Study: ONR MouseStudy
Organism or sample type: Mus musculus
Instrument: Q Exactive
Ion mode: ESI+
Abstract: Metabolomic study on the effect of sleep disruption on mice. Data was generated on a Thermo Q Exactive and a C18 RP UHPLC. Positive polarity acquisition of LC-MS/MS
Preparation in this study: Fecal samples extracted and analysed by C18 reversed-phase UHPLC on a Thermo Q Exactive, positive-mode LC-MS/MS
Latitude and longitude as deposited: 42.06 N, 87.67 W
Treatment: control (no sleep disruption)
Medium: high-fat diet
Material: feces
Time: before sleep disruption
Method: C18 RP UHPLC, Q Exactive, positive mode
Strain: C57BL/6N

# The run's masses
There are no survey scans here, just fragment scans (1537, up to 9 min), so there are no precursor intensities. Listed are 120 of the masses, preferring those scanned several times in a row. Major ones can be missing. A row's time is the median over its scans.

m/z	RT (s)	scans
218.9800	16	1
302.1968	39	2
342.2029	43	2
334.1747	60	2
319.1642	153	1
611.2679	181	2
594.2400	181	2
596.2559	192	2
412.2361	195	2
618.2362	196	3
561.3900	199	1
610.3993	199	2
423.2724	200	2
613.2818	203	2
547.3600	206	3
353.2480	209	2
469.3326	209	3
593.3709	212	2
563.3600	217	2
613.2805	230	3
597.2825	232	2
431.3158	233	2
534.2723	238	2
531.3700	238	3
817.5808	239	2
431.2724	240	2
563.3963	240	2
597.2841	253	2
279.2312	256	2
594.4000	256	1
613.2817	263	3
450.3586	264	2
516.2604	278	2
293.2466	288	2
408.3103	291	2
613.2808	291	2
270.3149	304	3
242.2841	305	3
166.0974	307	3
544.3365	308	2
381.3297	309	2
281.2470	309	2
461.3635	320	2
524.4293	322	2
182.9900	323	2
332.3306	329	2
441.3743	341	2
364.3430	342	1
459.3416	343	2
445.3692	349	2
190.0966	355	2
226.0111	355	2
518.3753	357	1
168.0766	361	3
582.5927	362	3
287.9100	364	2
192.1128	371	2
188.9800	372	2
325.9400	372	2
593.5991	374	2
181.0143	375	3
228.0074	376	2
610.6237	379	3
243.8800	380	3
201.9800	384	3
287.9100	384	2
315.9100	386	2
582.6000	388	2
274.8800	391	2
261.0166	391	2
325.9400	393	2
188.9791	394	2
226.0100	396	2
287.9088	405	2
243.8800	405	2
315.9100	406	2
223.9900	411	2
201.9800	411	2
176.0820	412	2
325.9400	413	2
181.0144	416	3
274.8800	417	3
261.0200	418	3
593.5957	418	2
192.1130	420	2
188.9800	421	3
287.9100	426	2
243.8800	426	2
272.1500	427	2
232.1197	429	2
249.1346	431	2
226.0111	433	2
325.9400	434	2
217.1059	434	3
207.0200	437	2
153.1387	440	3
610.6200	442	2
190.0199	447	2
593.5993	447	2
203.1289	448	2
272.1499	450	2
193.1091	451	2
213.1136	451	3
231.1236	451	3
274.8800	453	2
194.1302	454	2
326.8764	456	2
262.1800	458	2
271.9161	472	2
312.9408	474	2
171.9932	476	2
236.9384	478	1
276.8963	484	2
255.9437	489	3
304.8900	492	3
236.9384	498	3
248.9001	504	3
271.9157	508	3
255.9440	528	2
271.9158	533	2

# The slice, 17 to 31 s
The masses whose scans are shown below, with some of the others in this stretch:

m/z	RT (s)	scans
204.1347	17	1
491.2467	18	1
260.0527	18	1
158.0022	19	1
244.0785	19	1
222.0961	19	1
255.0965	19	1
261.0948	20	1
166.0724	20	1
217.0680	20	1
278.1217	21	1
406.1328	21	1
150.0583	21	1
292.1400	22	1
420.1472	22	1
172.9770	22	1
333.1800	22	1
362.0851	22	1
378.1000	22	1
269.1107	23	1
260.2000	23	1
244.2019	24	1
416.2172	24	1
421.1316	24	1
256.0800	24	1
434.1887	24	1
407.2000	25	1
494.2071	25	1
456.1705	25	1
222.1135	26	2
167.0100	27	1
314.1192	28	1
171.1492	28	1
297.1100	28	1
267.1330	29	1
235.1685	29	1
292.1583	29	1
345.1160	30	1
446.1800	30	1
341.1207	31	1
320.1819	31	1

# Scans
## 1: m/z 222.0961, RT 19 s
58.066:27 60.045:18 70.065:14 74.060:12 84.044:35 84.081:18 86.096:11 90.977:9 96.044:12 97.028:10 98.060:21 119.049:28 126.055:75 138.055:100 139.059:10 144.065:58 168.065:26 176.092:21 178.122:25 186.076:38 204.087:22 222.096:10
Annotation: Likely formula C8H15NO6 ([M+H]+, ion C8H16NO6+). Estimated probability 0.98.
Peak assignments:
m/z 58.066 C3H8N+ (loss of C5H8O6)
m/z 60.045 C2H6NO+ (loss of C6H10O5)
m/z 70.065 C4H8N+ (loss of C4H8O6)
m/z 74.060 C3H8NO+ (loss of C5H8O5)
m/z 84.044 C4H6NO+ (loss of C4H10O5)
m/z 84.081 C5H10N+ (loss of C3H6O6)
m/z 86.096 C5H12N+ (loss of C3H4O6)
m/z 96.044 C5H6NO+
m/z 97.028 C5H5O2+
m/z 98.060 C5H8NO+ (loss of C3H8O5)
m/z 126.055 C6H8NO2+
m/z 138.055 C7H8NO2+
m/z 144.065 C6H10NO3+ (loss of C2H6O3)
m/z 168.065 C8H10NO3+ (loss of 3 H2O)
m/z 176.092 C7H14NO4+ (loss of CH2O2)
m/z 186.076 C8H12NO4+ (loss of 2 H2O)
m/z 204.087 C8H14NO5+ (loss of H2O)
m/z 222.096 precursor

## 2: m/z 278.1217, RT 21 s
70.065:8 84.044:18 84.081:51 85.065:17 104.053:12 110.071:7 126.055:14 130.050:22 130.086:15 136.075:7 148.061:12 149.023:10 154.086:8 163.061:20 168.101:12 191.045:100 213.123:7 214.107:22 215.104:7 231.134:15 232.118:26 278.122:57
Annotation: Ion formula probably C11H20NO7+. A better scan would help confirm this. Estimated probability 0.59.
Candidates for C11H19NO7 [M+H]+, with the chance of each:
O=C(CN1CCCC1C(=O)O)C(O)C(O)C(O)CO (13%)
N-(1-Deoxy-1-fructosyl)proline, O=C(O)C1CCCN1CC1(O)OC(CO)C(O)C1O (8%)
O=C(O)C1CCCN1CC1(O)OCC(O)C(O)C1O (6%)
other (73%)
Peak assignments:
m/z 70.065 C4H8N+
m/z 84.044 C4H6NO+ (loss of C7H14O6)
m/z 84.081 C5H10N+ (loss of C6H10O7)
m/z 85.065 C5H9O+ (loss of C6H11NO6)
m/z 126.055 C6H8NO2+ (loss of C5H12O5)
m/z 130.050 C5H8NO3+ (loss of C6H12O4)
m/z 130.086 C6H12NO2+ (loss of C5H8O5)
m/z 136.075 C8H10NO+
m/z 148.061 C5H10NO4+ (loss of C6H10O3)
m/z 149.023 C8H5O3+
m/z 154.086 C8H12NO2+ (loss of C3H8O5)
m/z 168.101 C9H14NO2+ (loss of C2H6O5)
m/z 214.107 C10H16NO4+ (loss of CH2O2 + H2O)
m/z 232.118 C10H18NO5+ (loss of CH2O2)
m/z 278.122 precursor

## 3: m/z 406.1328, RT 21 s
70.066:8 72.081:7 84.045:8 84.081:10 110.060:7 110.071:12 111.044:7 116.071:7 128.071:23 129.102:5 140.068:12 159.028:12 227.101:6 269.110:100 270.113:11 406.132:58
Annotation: By mass alone: 116.071 C5H10NO2+, 110.071 C5H8N3+, 84.081 C5H10N+, 84.045 C4H6NO+, 72.081 C4H10N+, 70.066 C4H8N+. No formula scored well. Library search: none.

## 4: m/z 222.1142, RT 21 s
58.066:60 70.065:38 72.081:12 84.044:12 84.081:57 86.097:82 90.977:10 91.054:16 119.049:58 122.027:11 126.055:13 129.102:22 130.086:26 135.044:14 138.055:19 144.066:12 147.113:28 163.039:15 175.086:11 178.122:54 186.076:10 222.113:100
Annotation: By mass alone: 147.113 C6H15N2O2+, 144.066 C6H10NO3+, 91.054 C7H7+, 86.097 C5H12N+, 84.081 C5H10N+, 84.044 C4H6NO+, 72.081 C4H10N+, 70.065 C4H8N+, 58.066 C3H8N+. Often a marker: 91.054 (benzyl or tropylium), 86.097 (leucine or isoleucine immonium), 84.081 (lysine or pipecolate immonium); isomers are possible. No formula scored well. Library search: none.

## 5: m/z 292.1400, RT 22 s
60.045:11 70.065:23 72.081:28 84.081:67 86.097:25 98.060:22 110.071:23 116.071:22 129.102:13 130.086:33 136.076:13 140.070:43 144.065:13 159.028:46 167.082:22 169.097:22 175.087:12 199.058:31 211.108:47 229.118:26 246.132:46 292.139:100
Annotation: Precursor loses C6H10O5 to 130.086. By mass alone: 167.082 C8H11N2O2+, 144.065 C6H10NO3+, 130.086 C6H12NO2+, 116.071 C5H10NO2+, 86.097 C5H12N+, 84.081 C5H10N+, 72.081 C4H10N+, 70.065 C4H8N+, 60.045 C2H6NO+. Often a marker: 86.097 (leucine or isoleucine immonium), 84.081 (lysine or pipecolate immonium), 70.065 (proline immonium); isomers are possible. No formula scored well. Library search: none.

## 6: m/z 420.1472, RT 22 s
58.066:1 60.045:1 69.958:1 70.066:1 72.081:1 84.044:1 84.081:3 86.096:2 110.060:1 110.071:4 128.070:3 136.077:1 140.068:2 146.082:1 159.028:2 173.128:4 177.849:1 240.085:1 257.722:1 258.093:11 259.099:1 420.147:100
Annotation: Precursor loses C6H10O5 to 258.093. By mass alone: 146.082 C6H12NO3+, 86.096 C5H12N+, 84.081 C5H10N+, 84.044 C4H6NO+, 72.081 C4H10N+, 70.066 C4H8N+, 60.045 C2H6NO+, 58.066 C3H8N+. Often a marker: 86.096 (leucine or isoleucine immonium), 84.081 (lysine or pipecolate immonium); isomers are possible. No formula scored well. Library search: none.

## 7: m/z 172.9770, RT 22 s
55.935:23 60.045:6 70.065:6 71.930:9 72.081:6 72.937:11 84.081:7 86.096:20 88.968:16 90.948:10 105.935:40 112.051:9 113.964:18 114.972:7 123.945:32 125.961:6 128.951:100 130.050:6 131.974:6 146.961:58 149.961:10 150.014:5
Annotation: Likely inorganic or metal-containing ion. Estimated probability 0.80.

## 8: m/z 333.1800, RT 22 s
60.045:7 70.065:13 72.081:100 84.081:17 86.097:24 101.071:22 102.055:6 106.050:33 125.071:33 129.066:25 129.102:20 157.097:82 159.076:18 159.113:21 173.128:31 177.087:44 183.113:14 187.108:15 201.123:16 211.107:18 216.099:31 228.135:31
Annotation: Ion C18H25N2O4+; neutral C18H24N2O4, RDBE 8; structure open.
Peak assignments:
m/z 60.045 C2H6NO+
m/z 70.065 C4H8N+
m/z 72.081 C4H10N+
m/z 84.081 C5H10N+
m/z 86.097 C5H12N+
m/z 101.071 C4H9N2O+
m/z 102.055 C4H8NO2+
m/z 106.050 C3H8NO3+
m/z 125.071 C6H9N2O+
m/z 129.066 C5H9N2O2+
m/z 129.102 C6H13N2O+
m/z 157.097 C7H13N2O2+ (loss of C11H12O2)
m/z 159.076 C6H11N2O3+ (loss of C12H14O)
m/z 159.113 C7H15N2O2+ (loss of C11H10O2)
m/z 173.128 C8H17N2O2+ (loss of C10H8O2)
m/z 177.087 C6H13N2O4+ (loss of C12H12)
m/z 183.113 C9H15N2O2+ (loss of C9H10O2)
m/z 187.108 C8H15N2O3+ (loss of C10H10O)
m/z 201.123 C9H17N2O3+ (loss of C9H8O)
m/z 211.107 C10H15N2O3+ (loss of C8H10O)

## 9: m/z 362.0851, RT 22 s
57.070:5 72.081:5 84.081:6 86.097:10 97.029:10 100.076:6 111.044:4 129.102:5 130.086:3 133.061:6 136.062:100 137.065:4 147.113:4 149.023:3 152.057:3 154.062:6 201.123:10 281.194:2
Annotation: Likely formula C11H16N5O7P ([M+H]+, ion C11H17N5O7P+). Estimated probability 0.94.
Candidates for C11H16N5O7P [M+H]+, with the chance of each:
COP(=O)(O)OCC1OC(n2cnc3c(N)ncnc32)C(O)C1O (21%)
2'-O-methyladenosine 5'-monophosphate, COC1C(O)C(COP(=O)(O)O)OC1n1cnc2c(N)ncnc21 (4%)
other (75%)
Peak assignments:
m/z 57.070 C4H9+
m/z 72.081 C4H10N+
m/z 84.081 C5H10N+
m/z 86.097 C5H12N+
m/z 97.029 C5H5O2+
m/z 100.076 C5H10NO+
m/z 111.044 C6H7O2+
m/z 129.102 C6H13N2O+
m/z 133.061 C4H9N2O3+
m/z 136.062 C5H6N5+
m/z 201.123 C9H17N2O3+ (loss of C2N3O4P)

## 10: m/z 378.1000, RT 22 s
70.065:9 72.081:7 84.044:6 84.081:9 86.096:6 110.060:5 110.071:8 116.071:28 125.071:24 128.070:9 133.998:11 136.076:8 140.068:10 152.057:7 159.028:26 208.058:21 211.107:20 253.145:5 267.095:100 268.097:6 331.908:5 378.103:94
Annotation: By mass alone: 116.071 C5H10NO2+, 110.071 C5H8N3+, 110.060 C6H8NO+, 86.096 C5H12N+, 84.081 C5H10N+, 84.044 C4H6NO+, 72.081 C4H10N+, 70.065 C4H8N+. No formula scored well. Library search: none.

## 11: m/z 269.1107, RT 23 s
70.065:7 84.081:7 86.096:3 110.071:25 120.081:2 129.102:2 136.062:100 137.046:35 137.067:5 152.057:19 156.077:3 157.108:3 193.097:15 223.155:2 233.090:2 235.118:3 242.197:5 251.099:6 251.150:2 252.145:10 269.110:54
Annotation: The ion is C10H18N2NaO5+. This ion alone may not settle the call.

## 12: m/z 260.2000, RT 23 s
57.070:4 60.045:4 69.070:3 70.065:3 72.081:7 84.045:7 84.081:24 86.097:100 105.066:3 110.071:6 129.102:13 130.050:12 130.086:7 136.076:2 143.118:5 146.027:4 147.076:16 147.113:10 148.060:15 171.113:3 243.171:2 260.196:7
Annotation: By mass alone: 86.097 C5H12N+, 84.081 C5H10N+, 84.045 C4H6NO+, 72.081 C4H10N+. Often a marker: 86.097 (leucine or isoleucine immonium), 84.081 (lysine or pipecolate immonium); isomers are possible. Ranked ion formulas (unconfirmed): C17H26NO+ 0.44. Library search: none.

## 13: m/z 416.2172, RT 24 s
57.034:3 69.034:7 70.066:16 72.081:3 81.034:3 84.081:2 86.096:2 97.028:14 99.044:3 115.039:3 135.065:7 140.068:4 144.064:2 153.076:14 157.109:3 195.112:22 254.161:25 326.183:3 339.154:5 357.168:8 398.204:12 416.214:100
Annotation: By mass alone: 115.039 C5H7O3+, 86.096 C5H12N+, 84.081 C5H10N+, 81.034 C5H5O+, 72.081 C4H10N+, 70.066 C4H8N+, 69.034 C4H5O+, 57.034 C3H5O+. Often a marker: 70.066 (proline immonium); isomers are possible. No formula scored well. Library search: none.

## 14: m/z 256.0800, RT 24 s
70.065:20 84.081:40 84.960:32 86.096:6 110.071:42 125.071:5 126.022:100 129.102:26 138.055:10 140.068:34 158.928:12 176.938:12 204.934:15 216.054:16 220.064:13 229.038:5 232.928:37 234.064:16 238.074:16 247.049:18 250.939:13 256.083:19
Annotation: Ion formula probably C11H14NO6+. A better scan would help confirm this. Much of the strong signal is not assigned to this ion.

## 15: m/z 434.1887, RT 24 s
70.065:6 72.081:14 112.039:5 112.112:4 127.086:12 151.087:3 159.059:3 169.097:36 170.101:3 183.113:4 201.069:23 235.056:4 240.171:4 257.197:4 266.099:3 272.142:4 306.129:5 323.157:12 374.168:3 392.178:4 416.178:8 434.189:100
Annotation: Likely formula C17H31N5O4S2 ([M+H]+, ion C17H32N5O4S2+). Estimated probability 0.87. Likely class: Carboxylic acids and derivatives.
Peak assignments:
m/z 70.065 C4H8N+
m/z 72.081 C4H10N+
m/z 112.039 C5H6NO2+
m/z 112.112 C7H14N+
m/z 127.086 C6H11N2O+
m/z 151.087 C8H11N2O+
m/z 159.059 C6H11N2OS+
m/z 169.097 C8H13N2O2+
m/z 183.113 C9H15N2O2+
m/z 240.171 C12H22N3O2+ (loss of C5H10N2O2S2)
m/z 257.197 C12H25N4O2+ (loss of C5H7NO2S2)
m/z 266.099 C9H20N3O2S2+ (loss of C8H12N2O2)
m/z 272.142 C12H22N3O2S+ (loss of C5H10N2O2S)
m/z 306.129 C12H24N3O2S2+ (loss of C5H8N2O2)
m/z 323.157 C12H27N4O2S2+ (loss of C5H5NO2)
m/z 374.168 C15H28N5O2S2+ (loss of C2H4O2)
m/z 392.178 C15H30N5O3S2+ (loss of C2H2O)
m/z 416.178 C17H30N5O3S2+ (loss of H2O)
m/z 434.189 precursor

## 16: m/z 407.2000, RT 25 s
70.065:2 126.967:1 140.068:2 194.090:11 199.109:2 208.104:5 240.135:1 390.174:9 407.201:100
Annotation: Likely formula C16H28N6O5 ([M+Na]+, ion C16H28N6NaO5+). Estimated probability 0.90.
Peak assignments:
m/z 70.065 C4H8N+
m/z 140.068 C5H11NNaO2+
m/z 194.090 C7H13N3NaO2+
m/z 390.174 C16H25N5NaO5+ (loss of NH3)
m/z 407.201 precursor

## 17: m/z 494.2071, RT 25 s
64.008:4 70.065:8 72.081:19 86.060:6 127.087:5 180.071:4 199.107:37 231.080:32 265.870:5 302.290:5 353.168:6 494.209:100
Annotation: By mass alone: 127.087 C6H11N2O+, 86.060 C4H8NO+, 72.081 C4H10N+, 70.065 C4H8N+. Often a marker: 70.065 (proline immonium); isomers are possible. No formula scored well. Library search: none.

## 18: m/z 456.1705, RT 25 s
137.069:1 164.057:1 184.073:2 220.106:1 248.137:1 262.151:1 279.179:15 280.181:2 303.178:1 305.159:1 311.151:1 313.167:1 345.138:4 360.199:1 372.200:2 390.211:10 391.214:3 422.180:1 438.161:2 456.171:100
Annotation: Appears at about the same time as scan 15, and together they fit one molecule, C17H31N5O4S2, as [M+H]+ there and [M+Na]+ here. The ion is then C17H31N5NaO4S2+.
Peak assignments:
m/z 137.069 C5H10N2NaO+
m/z 220.106 C9H15N3NaO2+
m/z 262.151 C9H20N5O4+ (loss of C8H11NaS2)
m/z 279.179 C12H24N4NaO2+ (loss of C5H7NO2S2)
m/z 303.178 C14H24N4NaO2+ (loss of C3H7NO2S2)
m/z 311.151 C12H24N4NaO2S+ (loss of C5H7NO2S)
m/z 313.167 C12H26N4NaO2S+ (loss of C5H5NO2S)
m/z 345.138 C12H26N4NaO2S2+ (loss of C5H5NO2)
m/z 360.199 C16H27N5NaO3+ (loss of CH4OS2)
m/z 390.211 C17H29N5NaO4+ (loss of H2S2)
m/z 438.161 C17H29N5NaO3S2+ (loss of H2O)
m/z 456.171 precursor

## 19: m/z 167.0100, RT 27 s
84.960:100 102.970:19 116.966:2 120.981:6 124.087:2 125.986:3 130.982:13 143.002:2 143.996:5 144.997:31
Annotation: Likely inorganic or metal-containing ion. Estimated probability 0.80.

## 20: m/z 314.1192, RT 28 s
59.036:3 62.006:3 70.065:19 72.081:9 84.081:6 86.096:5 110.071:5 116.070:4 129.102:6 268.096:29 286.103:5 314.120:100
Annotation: By mass alone: 116.070 C5H10NO2+, 86.096 C5H12N+, 84.081 C5H10N+, 72.081 C4H10N+, 70.065 C4H8N+. Often a marker: 86.096 (leucine or isoleucine immonium), 84.081 (lysine or pipecolate immonium), 70.065 (proline immonium); isomers are possible. Ranked ion formulas (unconfirmed): C18H17FNO3+ 0.34. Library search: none.

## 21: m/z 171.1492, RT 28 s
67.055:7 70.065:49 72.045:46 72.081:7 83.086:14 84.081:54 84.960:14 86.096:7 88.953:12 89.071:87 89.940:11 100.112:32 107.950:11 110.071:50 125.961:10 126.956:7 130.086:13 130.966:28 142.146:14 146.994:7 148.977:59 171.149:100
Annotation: Likely formula C9H18N2O ([M+H]+, ion C9H19N2O+). Estimated probability 0.81.
Peak assignments:
m/z 67.055 C5H7+ (loss of C4H12N2O)
m/z 70.065 C4H8N+ (loss of C5H11NO)
m/z 72.045 C3H6NO+ (loss of C6H13N)
m/z 72.081 C4H10N+ (loss of C5H9NO)
m/z 83.086 C6H11+ (loss of C3H8N2O)
m/z 84.081 C5H10N+ (loss of C4H9NO)
m/z 86.096 C5H12N+ (loss of C4H7NO)
m/z 89.071 C3H9N2O+ (loss of C6H10)
m/z 100.112 C6H14N+ (loss of C3H5NO)
m/z 171.149 precursor

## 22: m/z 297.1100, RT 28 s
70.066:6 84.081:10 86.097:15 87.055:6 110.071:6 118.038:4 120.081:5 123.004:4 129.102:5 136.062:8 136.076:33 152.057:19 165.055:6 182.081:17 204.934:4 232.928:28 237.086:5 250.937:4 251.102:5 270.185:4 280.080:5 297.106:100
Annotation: By mass alone: 120.081 C8H10N+, 87.055 C3H7N2O+, 86.097 C5H12N+, 84.081 C5H10N+, 70.066 C4H8N+. Often a marker: 120.081 (phenylalanine immonium), 86.097 (leucine or isoleucine immonium), 84.081 (lysine or pipecolate immonium); isomers are possible. No formula scored well. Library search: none.

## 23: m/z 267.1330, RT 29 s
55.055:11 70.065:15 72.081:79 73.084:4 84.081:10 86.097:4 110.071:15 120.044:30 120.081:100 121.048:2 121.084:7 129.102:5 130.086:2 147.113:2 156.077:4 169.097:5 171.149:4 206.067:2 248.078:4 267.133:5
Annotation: Likely formula C13H18N2O4 ([M+H]+, ion C13H19N2O4+). Estimated probability 0.72.
Peak assignments:
m/z 55.055 C4H7+
m/z 70.065 C4H8N+ (loss of C9H11NO4)
m/z 72.081 C4H10N+ (loss of C9H9NO4)
m/z 84.081 C5H10N+ (loss of C8H9NO4)
m/z 86.097 C5H12N+ (loss of C8H7NO4)
m/z 120.044 C7H6NO+ (loss of C6H13NO3)
m/z 120.081 C8H10N+ (loss of C5H9NO4)
m/z 129.102 C6H13N2O+ (loss of C7H6O3)
m/z 169.097 C8H13N2O2+ (loss of C5H6O2)
m/z 267.133 precursor

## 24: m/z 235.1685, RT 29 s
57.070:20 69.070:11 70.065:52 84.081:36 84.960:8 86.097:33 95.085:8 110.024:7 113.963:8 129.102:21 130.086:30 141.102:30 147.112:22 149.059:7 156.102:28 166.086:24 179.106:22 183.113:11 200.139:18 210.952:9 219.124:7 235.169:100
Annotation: Precursor loses C4H8 to 179.106. By mass alone: 95.085 C7H11+, 86.097 C5H12N+, 84.081 C5H10N+, 70.065 C4H8N+, 69.070 C5H9+, 57.070 C4H9+. Often a marker: 86.097 (leucine or isoleucine immonium), 84.081 (lysine or pipecolate immonium), 70.065 (proline immonium); isomers are possible. No formula scored well. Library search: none.

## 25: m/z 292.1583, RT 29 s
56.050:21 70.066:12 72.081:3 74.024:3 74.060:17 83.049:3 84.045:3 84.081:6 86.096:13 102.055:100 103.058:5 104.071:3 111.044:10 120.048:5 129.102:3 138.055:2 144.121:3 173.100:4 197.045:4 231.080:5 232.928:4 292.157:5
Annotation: By mass alone: 102.055 C4H8NO2+, 86.096 C5H12N+, 84.081 C5H10N+, 74.060 C3H8NO+, 70.066 C4H8N+, 56.050 C3H6N+. Ranked ion formulas (unconfirmed): C13H26NO4S+ 0.39. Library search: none.

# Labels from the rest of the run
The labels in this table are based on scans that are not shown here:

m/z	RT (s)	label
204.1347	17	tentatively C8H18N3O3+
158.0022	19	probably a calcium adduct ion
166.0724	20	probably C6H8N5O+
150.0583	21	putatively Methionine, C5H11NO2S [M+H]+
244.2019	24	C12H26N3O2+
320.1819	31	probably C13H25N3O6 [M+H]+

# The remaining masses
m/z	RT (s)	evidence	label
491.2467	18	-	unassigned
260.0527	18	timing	probably [M+K]+ of the molecule that gives 222.0961 (C8H15NO6)
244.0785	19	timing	probably [M+Na]+ of the molecule that gives 222.0961 (C8H15NO6)
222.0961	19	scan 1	probably C8H15NO6 [M+H]+
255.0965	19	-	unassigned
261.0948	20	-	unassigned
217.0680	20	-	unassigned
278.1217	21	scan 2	tentatively C11H20NO7+
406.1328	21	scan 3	unassigned
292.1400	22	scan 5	unassigned
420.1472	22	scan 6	unassigned
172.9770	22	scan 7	probably an inorganic or metal-containing ion
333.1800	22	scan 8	C18H25N2O4+
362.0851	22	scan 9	probably C11H16N5O7P [M+H]+
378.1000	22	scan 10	unassigned
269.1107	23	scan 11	probably C10H18N2NaO5+
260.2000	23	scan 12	unassigned
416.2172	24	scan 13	unassigned
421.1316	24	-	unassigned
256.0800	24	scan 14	tentatively C11H14NO6+ (the spectrum may be mixed)
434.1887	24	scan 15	probably C17H31N5O4S2 [M+H]+
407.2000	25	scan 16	probably C16H28N6O5 [M+Na]+
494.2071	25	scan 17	unassigned
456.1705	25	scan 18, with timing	probably [M+Na]+ of the molecule that gives 434.1887 (C17H31N5O4S2)
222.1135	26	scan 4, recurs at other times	unassigned (perhaps background, or a peak's tail)
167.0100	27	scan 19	probably an inorganic or metal-containing ion
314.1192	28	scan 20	unassigned
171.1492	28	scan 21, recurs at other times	probably C9H18N2O [M+H]+ (perhaps background, or a peak's tail)
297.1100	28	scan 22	unassigned
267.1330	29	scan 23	probably C13H18N2O4 [M+H]+
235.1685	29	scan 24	unassigned
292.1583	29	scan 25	unassigned
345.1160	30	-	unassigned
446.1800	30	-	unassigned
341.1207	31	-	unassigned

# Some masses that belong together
- At 19 s, 3 masses probably come from one molecule, C8H15NO6: 222.0961 [M+H]+, 244.0785 [M+Na]+ and 260.0527 [M+K]+.
- At 24 s, 2 masses probably come from one molecule, C17H31N5O4S2: 434.1887 [M+H]+ and 456.1705 [M+Na]+.